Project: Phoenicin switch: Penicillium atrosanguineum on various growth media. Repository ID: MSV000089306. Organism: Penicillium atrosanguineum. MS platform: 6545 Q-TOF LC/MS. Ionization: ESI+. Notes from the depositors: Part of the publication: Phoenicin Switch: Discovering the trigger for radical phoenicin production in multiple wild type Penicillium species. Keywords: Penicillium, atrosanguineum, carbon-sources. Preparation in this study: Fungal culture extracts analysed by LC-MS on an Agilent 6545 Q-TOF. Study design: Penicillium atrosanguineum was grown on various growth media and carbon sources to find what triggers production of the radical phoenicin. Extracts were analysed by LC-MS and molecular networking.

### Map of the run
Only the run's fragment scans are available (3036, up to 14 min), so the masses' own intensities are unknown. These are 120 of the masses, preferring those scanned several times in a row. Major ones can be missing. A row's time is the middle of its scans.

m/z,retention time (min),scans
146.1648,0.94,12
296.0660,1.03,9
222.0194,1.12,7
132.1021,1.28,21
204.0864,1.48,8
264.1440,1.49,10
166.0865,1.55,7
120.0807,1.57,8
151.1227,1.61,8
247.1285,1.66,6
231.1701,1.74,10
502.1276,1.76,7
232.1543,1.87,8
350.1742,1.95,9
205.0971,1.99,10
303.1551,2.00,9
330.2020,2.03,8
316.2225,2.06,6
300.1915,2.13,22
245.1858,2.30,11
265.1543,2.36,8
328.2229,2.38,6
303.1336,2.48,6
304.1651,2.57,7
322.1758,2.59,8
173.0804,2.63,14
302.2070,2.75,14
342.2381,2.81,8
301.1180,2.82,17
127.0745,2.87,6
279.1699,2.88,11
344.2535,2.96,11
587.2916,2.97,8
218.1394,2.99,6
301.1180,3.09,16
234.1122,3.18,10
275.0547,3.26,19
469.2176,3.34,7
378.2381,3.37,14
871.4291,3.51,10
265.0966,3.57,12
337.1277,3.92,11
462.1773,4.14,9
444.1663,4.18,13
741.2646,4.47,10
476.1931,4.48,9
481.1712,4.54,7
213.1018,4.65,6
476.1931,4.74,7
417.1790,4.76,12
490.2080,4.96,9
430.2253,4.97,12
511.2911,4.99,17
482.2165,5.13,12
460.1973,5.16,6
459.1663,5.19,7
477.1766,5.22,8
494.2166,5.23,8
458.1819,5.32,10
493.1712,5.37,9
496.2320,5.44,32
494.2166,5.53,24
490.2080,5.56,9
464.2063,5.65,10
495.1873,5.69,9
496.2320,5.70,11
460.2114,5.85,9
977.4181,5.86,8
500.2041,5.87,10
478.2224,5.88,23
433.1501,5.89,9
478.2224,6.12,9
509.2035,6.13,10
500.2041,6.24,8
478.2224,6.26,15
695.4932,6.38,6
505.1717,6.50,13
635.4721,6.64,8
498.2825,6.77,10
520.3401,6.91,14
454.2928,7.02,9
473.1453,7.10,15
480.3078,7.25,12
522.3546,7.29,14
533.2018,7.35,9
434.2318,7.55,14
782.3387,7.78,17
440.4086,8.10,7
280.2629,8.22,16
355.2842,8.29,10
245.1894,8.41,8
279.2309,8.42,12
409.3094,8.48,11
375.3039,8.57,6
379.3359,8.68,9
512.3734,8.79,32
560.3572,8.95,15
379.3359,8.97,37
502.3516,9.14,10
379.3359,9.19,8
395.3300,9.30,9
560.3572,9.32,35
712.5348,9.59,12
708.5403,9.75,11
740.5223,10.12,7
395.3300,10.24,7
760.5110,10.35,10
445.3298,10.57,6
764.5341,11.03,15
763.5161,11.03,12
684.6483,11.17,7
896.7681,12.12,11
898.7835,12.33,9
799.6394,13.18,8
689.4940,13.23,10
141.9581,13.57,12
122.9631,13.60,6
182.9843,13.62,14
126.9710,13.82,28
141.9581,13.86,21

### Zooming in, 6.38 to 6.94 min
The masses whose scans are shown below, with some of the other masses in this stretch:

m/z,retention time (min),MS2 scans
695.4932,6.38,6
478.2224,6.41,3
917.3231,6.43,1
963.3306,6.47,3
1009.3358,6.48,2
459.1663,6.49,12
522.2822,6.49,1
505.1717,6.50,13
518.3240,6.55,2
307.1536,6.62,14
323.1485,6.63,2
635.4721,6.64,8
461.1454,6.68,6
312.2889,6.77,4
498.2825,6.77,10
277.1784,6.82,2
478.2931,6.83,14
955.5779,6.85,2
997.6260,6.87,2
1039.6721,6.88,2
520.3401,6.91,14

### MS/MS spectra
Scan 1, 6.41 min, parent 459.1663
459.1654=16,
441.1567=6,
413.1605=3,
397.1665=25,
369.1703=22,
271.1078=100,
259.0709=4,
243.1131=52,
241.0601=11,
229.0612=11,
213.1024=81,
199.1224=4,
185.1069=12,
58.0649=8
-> Composition C25H23N4O5+; not identified further.
Peak assignments: 459.1654: C25H23N4O5+ precursor; 441.1567: C25H21N4O4+ (loss of H2O); 397.1665: C24H21N4O2+ (loss of CH2O3); 369.1703: C23H21N4O+ (loss of C2H2O4); 271.1078: C15H15N2O3+ (loss of C10H8N2O2); 259.0709: C13H11N2O4+; 243.1131: C14H15N2O2+; 241.0601: C13H9N2O3+; 229.0612: C12H9N2O3+; 213.1024: C13H13N2O+; 185.1069: C12H13N2+; 58.0649: C3H8N+

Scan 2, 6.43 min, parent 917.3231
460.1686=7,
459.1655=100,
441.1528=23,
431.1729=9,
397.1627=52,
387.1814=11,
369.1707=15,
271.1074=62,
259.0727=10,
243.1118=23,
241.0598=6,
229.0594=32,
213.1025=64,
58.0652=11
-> Composition C50H45N8O10+; not identified further. This ion alone may not settle the call.
Peak assignments: 271.1074: C15H15N2O3+; 243.1118: C14H15N2O2+; 241.0598: C13H9N2O3+; 229.0594: C10H7N5O2+•; 213.1025: C13H13N2O+; 58.0652: C3H8N+

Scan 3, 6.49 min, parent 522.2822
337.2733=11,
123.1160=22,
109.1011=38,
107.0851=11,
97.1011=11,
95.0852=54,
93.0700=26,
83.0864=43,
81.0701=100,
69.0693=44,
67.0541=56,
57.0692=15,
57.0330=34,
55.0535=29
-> Composition C24H45NO9P+; not identified further.
Peak assignments: 337.2733: C21H37O3+ (loss of C3H8NO6P); 123.1160: C9H15+; 109.1011: C8H13+; 107.0851: C8H11+; 97.1011: C7H13+; 95.0852: C7H11+; 93.0700: C7H9+; 83.0864: C6H11+; 81.0701: C6H9+; 69.0693: C5H9+; 67.0541: C5H7+; 57.0692: C4H9+; 57.0330: C3H5O+; 55.0535: C4H7+

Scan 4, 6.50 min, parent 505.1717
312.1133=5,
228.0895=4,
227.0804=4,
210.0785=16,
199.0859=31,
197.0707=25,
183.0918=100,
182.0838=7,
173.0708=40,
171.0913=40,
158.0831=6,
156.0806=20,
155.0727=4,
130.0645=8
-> Ion C26H25N4O7+, likely [M+H]+ of C26H24N4O7; structure open.
Ranked candidates for C26H24N4O7 [M+H]+: Tryptoquialanine B, CC(=O)OC(C)c1nc2ccccc2c(=O)n1C1CC2(OC1=O)c1ccccc1N1C(=O)C(C)N(O)C12: 0.18; CC(=O)ON1C(C)C(=O)N2c3ccccc3C3(CC(n4c(C(C)O)nc5ccccc5c4=O)C(=O)O3)C21 (in silico): 0.08; something else: 0.74
Peak assignments: 312.1133: C20H14N3O+ (loss of C6H11NO6); 227.0804: C13H11N2O2+; 210.0785: C13H10N2O+•; 199.0859: C12H11N2O+; 197.0707: C12H9N2O+; 183.0918: C12H11N2+; 173.0708: C10H9N2O+; 171.0913: C11H11N2+; 156.0806: C11H10N+; 130.0645: C9H8N+

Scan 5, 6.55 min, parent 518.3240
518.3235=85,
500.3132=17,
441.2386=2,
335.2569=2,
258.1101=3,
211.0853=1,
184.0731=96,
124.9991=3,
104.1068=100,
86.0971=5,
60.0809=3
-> LPC 18:3, C26H48NO7P, [M+H]+; lysophosphatidylcholine by its class-specific fragments.
Peak assignments: 518.3235: C26H49NO7P+ precursor; 500.3132: C26H47NO6P+ (loss of H2O); 184.0731: C5H15NO4P+; 104.1068: C5H14NO+; 86.0971: C5H12N+

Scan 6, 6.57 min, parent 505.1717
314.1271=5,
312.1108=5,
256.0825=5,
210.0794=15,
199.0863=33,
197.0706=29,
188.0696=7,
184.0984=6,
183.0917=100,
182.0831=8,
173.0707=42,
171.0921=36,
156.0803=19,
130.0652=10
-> Ion C26H25N4O7+, likely [M+H]+ of C26H24N4O7; structure open.
Ranked candidates for C26H24N4O7 [M+H]+: Tryptoquialanine B, CC(=O)OC(C)c1nc2ccccc2c(=O)n1C1CC2(OC1=O)c1ccccc1N1C(=O)C(C)N(O)C12: 0.18; CC(=O)ON1C(C)C(=O)N2c3ccccc3C3(CC(n4c(C(C)O)nc5ccccc5c4=O)C(=O)O3)C21 (in silico): 0.08; something else: 0.74
Peak assignments: 314.1271: C20H16N3O+ (loss of C6H9NO6); 256.0825: C11H14NO6+; 210.0794: C13H10N2O+•; 199.0863: C12H11N2O+; 197.0706: C12H9N2O+; 188.0696: C11H10NO2+; 183.0917: C12H11N2+; 173.0707: C10H9N2O+; 171.0921: C11H11N2+; 156.0803: C11H10N+; 130.0652: C9H8N+

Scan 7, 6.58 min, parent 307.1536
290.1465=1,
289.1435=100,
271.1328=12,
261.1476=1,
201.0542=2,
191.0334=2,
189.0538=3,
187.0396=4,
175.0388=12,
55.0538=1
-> Ion C17H23O5+, likely [M+H]+ of C17H22O5; structure open.
Peak assignments: 289.1435: C17H21O4+ (loss of H2O); 271.1328: C17H19O3+ (loss of 2 H2O); 175.0388: C10H7O3+ (loss of C7H16O2)

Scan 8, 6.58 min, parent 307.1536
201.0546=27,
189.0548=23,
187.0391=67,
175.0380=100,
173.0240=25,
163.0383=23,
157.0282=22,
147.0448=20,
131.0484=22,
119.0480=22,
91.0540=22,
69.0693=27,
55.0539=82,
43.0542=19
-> Ion C17H23O5+, likely [M+H]+ of C17H22O5; structure open.
Ranked candidates for C17H22O5 [M+H]+: CCCCCCCC1CC2=CC(=O)C(C(=O)O)=C(O)C2=CO1: 0.15; something else: 0.85
Peak assignments: 189.0548: C11H9O3+ (loss of C6H14O2); 175.0380: C10H7O3+ (loss of C7H16O2); 163.0383: C9H7O3+ (loss of C8H16O2); 147.0448: C9H7O2+ (loss of C8H16O3); 131.0484: C9H7O+ (loss of C8H16O4); 91.0540: C7H7+; 69.0693: C5H9+; 55.0539: C4H7+; 43.0542: C3H7+

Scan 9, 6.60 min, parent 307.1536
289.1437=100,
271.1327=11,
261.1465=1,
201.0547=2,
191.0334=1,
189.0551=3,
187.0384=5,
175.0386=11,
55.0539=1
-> Ion C17H23O5+, likely [M+H]+ of C17H22O5; structure open.
Peak assignments: 289.1437: C17H21O4+ (loss of H2O); 271.1327: C17H19O3+ (loss of 2 H2O); 175.0386: C10H7O3+ (loss of C7H16O2)

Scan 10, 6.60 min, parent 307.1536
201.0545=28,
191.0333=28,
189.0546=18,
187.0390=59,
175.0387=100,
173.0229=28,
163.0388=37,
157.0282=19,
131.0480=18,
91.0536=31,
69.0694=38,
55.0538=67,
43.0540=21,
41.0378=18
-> Ion C17H23O5+, likely [M+H]+ of C17H22O5; structure open.
Ranked candidates for C17H22O5 [M+H]+: CCCCCCCC1CC2=CC(=O)C(C(=O)O)=C(O)C2=CO1: 0.15; something else: 0.85
Peak assignments: 191.0333: C10H7O4+ (loss of C7H16O); 189.0546: C11H9O3+ (loss of C6H14O2); 175.0387: C10H7O3+ (loss of C7H16O2); 163.0388: C9H7O3+ (loss of C8H16O2); 131.0480: C9H7O+ (loss of C8H16O4); 91.0536: C7H7+; 69.0694: C5H9+; 55.0538: C4H7+; 43.0540: C3H7+; 41.0378: C3H5+

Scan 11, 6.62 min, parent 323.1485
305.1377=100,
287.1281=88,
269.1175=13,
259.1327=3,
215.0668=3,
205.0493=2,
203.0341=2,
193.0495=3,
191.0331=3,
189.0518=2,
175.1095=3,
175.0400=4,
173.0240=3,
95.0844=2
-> Ion C17H23O6+, likely [M+H]+ of C17H22O6; structure open.
Peak assignments: 305.1377: C17H21O5+ (loss of H2O); 287.1281: C17H19O4+ (loss of 2 H2O); 269.1175: C17H17O3+ (loss of 3 H2O)

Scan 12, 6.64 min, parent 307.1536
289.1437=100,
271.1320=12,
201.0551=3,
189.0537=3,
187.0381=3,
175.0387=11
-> Ion C17H23O5+, likely [M+H]+ of C17H22O5; structure open.
Peak assignments: 289.1437: C17H21O4+ (loss of H2O); 271.1320: C17H19O3+ (loss of 2 H2O); 175.0387: C10H7O3+ (loss of C7H16O2)

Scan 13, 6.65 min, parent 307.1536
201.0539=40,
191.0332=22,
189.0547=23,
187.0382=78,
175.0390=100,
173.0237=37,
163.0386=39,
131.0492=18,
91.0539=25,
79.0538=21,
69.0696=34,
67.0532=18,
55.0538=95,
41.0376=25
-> Ion C17H23O5+, likely [M+H]+ of C17H22O5; structure open.
Ranked candidates for C17H22O5 [M+H]+: CCCCCCCC1CC2=CC(=O)C(C(=O)O)=C(O)C2=CO1: 0.15; something else: 0.85
Peak assignments: 191.0332: C10H7O4+ (loss of C7H16O); 189.0547: C11H9O3+ (loss of C6H14O2); 175.0390: C10H7O3+ (loss of C7H16O2); 163.0386: C9H7O3+ (loss of C8H16O2); 131.0492: C9H7O+ (loss of C8H16O4); 91.0539: C7H7+; 79.0538: C6H7+; 69.0696: C5H9+; 67.0532: C5H7+; 55.0538: C4H7+; 41.0376: C3H5+

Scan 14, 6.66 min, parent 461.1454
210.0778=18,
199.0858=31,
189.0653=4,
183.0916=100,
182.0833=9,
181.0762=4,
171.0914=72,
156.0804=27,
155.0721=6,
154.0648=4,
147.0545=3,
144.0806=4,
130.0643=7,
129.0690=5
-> Composition C24H21N4O6+; not identified further.
Peak assignments: 210.0778: C13H10N2O+•; 199.0858: C12H11N2O+; 183.0916: C12H11N2+; 171.0914: C11H11N2+; 156.0804: C11H10N+; 154.0648: C11H8N+; 144.0806: C10H10N+; 130.0643: C9H8N+; 129.0690: C10H9+

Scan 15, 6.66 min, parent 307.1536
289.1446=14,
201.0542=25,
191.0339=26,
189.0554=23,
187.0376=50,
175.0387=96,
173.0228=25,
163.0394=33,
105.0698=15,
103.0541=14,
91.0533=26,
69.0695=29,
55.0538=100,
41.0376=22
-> Ion C17H23O5+, likely [M+H]+ of C17H22O5; structure open.
Ranked candidates for C17H22O5 [M+H]+: CCCCCCCC1CC2=CC(=O)C(C(=O)O)=C(O)C2=CO1: 0.15; something else: 0.85
Peak assignments: 191.0339: C10H7O4+ (loss of C7H16O); 189.0554: C11H9O3+ (loss of C6H14O2); 175.0387: C10H7O3+ (loss of C7H16O2); 163.0394: C9H7O3+ (loss of C8H16O2); 105.0698: C8H9+; 103.0541: C8H7+; 91.0533: C7H7+; 69.0695: C5H9+; 55.0538: C4H7+; 41.0376: C3H5+

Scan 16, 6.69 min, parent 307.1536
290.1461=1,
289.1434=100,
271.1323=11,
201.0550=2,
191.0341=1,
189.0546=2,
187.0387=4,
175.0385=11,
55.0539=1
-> Ion C17H23O5+, likely [M+H]+ of C17H22O5; structure open.
Peak assignments: 289.1434: C17H21O4+ (loss of H2O); 271.1323: C17H19O3+ (loss of 2 H2O); 175.0385: C10H7O3+ (loss of C7H16O2)

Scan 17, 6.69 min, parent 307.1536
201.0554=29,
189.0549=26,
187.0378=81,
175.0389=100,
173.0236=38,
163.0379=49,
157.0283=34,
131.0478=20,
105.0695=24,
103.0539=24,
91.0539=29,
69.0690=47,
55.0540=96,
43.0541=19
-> Ion C17H23O5+, likely [M+H]+ of C17H22O5; structure open.
Ranked candidates for C17H22O5 [M+H]+: CCCCCCCC1CC2=CC(=O)C(C(=O)O)=C(O)C2=CO1: 0.15; something else: 0.85
Peak assignments: 189.0549: C11H9O3+ (loss of C6H14O2); 175.0389: C10H7O3+ (loss of C7H16O2); 163.0379: C9H7O3+ (loss of C8H16O2); 105.0695: C8H9+; 103.0539: C8H7+; 91.0539: C7H7+; 69.0690: C5H9+; 55.0540: C4H7+; 43.0541: C3H7+

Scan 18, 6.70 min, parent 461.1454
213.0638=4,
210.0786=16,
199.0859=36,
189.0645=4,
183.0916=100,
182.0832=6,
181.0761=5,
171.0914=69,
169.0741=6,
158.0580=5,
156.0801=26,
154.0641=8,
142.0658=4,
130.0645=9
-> Composition C24H21N4O6+; not identified further.
Peak assignments: 210.0786: C13H10N2O+•; 199.0859: C12H11N2O+; 183.0916: C12H11N2+; 181.0761: C12H9N2+; 171.0914: C11H11N2+; 156.0801: C11H10N+; 154.0641: C11H8N+; 142.0658: C10H8N+; 130.0645: C9H8N+

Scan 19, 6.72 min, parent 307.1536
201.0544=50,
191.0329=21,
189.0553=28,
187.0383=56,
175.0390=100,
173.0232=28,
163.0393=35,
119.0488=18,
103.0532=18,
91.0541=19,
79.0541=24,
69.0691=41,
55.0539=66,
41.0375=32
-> Ion C17H23O5+, likely [M+H]+ of C17H22O5; structure open.
Ranked candidates for C17H22O5 [M+H]+: CCCCCCCC1CC2=CC(=O)C(C(=O)O)=C(O)C2=CO1: 0.15; something else: 0.85
Peak assignments: 191.0329: C10H7O4+ (loss of C7H16O); 189.0553: C11H9O3+ (loss of C6H14O2); 175.0390: C10H7O3+ (loss of C7H16O2); 163.0393: C9H7O3+ (loss of C8H16O2); 119.0488: C8H7O+ (loss of C9H16O4); 103.0532: C8H7+; 91.0541: C7H7+; 79.0541: C6H7+; 69.0691: C5H9+; 55.0539: C4H7+; 41.0375: C3H5+

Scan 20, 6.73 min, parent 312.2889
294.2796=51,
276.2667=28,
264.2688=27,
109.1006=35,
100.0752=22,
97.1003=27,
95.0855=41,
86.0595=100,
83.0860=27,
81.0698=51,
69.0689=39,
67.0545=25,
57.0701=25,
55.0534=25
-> A weak lead: SPB 19:2;O2, C19H37NO2, [M+H]+.
Peak assignments: 294.2796: C19H36NO+ (loss of H2O); 264.2688: C18H34N+ (loss of CH4O2); 109.1006: C8H13+; 100.0752: C5H10NO+; 97.1003: C7H13+; 95.0855: C7H11+; 86.0595: C4H8NO+; 83.0860: C6H11+; 81.0698: C6H9+; 69.0689: C5H9+; 67.0545: C5H7+; 57.0701: C4H9+; 55.0534: C4H7+

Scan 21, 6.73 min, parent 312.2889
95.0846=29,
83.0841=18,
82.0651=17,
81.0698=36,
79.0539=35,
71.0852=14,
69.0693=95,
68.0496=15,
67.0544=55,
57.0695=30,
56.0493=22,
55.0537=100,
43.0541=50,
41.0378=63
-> Ion C19H38NO2+, likely [M+H]+ of C19H37NO2; structure open.
Peak assignments: 95.0846: C7H11+; 82.0651: C5H8N+; 81.0698: C6H9+; 79.0539: C6H7+; 71.0852: C5H11+; 69.0693: C5H9+; 68.0496: C4H6N+; 67.0544: C5H7+; 57.0695: C4H9+; 56.0493: C3H6N+; 55.0537: C4H7+; 43.0541: C3H7+; 41.0378: C3H5+

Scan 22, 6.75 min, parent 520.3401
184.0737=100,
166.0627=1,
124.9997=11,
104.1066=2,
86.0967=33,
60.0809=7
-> LPC 18:2, C26H50NO7P, [M+H]+; lysophosphatidylcholine by its class-specific fragments. The chain is known only by its carbons and double bonds.
Peak assignments: 184.0737: C5H15NO4P+; 124.9997: C2H6O4P+; 86.0967: C5H12N+; 60.0809: C3H10N+

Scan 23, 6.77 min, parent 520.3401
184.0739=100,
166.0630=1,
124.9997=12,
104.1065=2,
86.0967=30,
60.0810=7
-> lysophosphatidylcholine; LPC 18:2; C26H50NO7P; [M+H]+.
Peak assignments: 184.0739: C5H15NO4P+; 124.9997: C2H6O4P+; 86.0967: C5H12N+; 60.0810: C3H10N+

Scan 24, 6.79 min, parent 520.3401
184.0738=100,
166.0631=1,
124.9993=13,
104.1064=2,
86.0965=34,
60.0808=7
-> Lipid LPC 18:2 (C26H50NO7P, [M+H]+), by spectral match.
Peak assignments: 184.0738: C5H15NO4P+; 166.0631: C5H13NO3P+; 124.9993: C2H6O4P+; 104.1064: C5H14NO+; 86.0965: C5H12N+

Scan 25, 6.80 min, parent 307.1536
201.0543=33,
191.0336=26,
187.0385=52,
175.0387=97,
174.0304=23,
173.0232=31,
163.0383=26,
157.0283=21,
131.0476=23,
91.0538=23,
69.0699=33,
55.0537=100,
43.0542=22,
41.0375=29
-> Ion C17H23O5+, likely [M+H]+ of C17H22O5; structure open.
Ranked candidates for C17H22O5 [M+H]+: CCCCCCCC1CC2=CC(=O)C(C(=O)O)=C(O)C2=CO1: 0.15; something else: 0.85
Peak assignments: 191.0336: C10H7O4+ (loss of C7H16O); 175.0387: C10H7O3+ (loss of C7H16O2); 174.0304: C10H6O3+•; 163.0383: C9H7O3+ (loss of C8H16O2); 91.0538: C7H7+; 69.0699: C5H9+; 55.0537: C4H7+; 43.0542: C3H7+

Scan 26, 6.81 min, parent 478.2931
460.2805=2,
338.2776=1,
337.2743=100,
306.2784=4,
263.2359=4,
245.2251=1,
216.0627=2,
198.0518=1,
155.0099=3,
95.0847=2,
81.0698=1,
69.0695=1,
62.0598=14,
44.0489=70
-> [M+H]+ of LPE 18:2, C23H44NO7P (rule-based lipid annotation).
Peak assignments: 337.2743: C21H37O3+ (loss of C2H8NO4P); 306.2784: C20H36NO+ (loss of C3H9O6P); 62.0598: C2H8NO+; 44.0489: C2H6N+

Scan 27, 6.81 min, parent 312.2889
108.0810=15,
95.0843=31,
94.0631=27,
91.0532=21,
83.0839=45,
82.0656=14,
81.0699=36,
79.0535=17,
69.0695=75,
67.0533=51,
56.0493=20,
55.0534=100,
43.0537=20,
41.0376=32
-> Ion C19H38NO2+, likely [M+H]+ of C19H37NO2; structure open.
Peak assignments: 108.0810: C7H10N+; 91.0532: C7H7+; 82.0656: C5H8N+; 81.0699: C6H9+; 79.0535: C6H7+; 69.0695: C5H9+; 67.0533: C5H7+; 56.0493: C3H6N+; 55.0534: C4H7+; 43.0537: C3H7+; 41.0376: C3H5+

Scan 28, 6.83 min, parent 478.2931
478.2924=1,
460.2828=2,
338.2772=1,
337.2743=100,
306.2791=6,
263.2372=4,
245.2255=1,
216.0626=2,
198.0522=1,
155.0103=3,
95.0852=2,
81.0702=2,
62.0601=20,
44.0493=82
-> LPE 18:2, C23H44NO7P, [M+H]+; lysophosphatidylethanolamine by its class-specific fragments.
Peak assignments: 478.2924: C23H45NO7P+ precursor; 337.2743: C21H37O3+ (loss of C2H8NO4P); 306.2791: C20H36NO+ (loss of C3H9O6P); 263.2372: C18H31O+; 62.0601: C2H8NO+; 44.0493: C2H6N+

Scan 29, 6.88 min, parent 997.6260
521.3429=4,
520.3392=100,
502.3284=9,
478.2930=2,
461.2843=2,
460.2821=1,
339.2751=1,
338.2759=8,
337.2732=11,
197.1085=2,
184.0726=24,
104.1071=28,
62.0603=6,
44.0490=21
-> Small ions: 104.1071 C5H14NO+, 62.0603 C2H8NO+, 44.0490 C2H6N+. Often a marker: 104.1071 (choline); isomers are possible.

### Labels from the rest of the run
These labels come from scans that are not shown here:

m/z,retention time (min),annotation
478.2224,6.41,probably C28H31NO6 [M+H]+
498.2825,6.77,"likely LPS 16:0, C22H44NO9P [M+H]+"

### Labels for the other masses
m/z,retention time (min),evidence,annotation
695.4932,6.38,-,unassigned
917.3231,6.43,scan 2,probably C50H45N8O10+
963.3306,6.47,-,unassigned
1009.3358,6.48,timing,probably [2M+H]+ of the molecule that gives 505.1717 (C26H24N4O7)
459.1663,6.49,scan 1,C25H23N4O5+
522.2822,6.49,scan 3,C24H45NO9P+
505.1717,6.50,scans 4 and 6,probably C26H24N4O7 [M+H]+
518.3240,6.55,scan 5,"LPC 18:3, C26H48NO7P [M+H]+"
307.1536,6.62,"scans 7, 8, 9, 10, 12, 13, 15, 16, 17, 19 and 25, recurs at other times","probably C17H22O5 [M+H]+ (perhaps background, or a peak's tail)"
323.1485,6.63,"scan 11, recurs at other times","probably C17H22O6 [M+H]+ (perhaps background, or a peak's tail)"
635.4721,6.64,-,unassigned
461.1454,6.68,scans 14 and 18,C24H21N4O6+
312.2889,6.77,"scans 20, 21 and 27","tentatively SPB 19:2;O2, C19H37NO2 [M+H]+"
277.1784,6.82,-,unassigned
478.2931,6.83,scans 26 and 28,"LPE 18:2, C23H44NO7P [M+H]+"
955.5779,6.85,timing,probably [2M+H]+ of the molecule that gives 478.2931 (LPE 18:2)
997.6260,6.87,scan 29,unassigned
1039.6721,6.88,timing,probably [2M+H]+ of the molecule that gives 520.3401 (LPC 18:2)
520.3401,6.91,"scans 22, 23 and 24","LPC 18:2, C26H50NO7P [M+H]+"

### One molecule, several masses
- At 6.50 min, 2 masses probably come from one molecule, C26H24N4O7: 505.1717 [M+H]+ and 1009.3358 [2M+H]+.
- At 6.83 min, 2 masses probably come from one molecule, LPE 18:2 (C23H44NO7P): 478.2931 [M+H]+ and 955.5779 [2M+H]+.
- At 6.91 min, 2 masses probably come from one molecule, LPC 18:2 (C26H50NO7P): 520.3401 [M+H]+ and 1039.6721 [2M+H]+.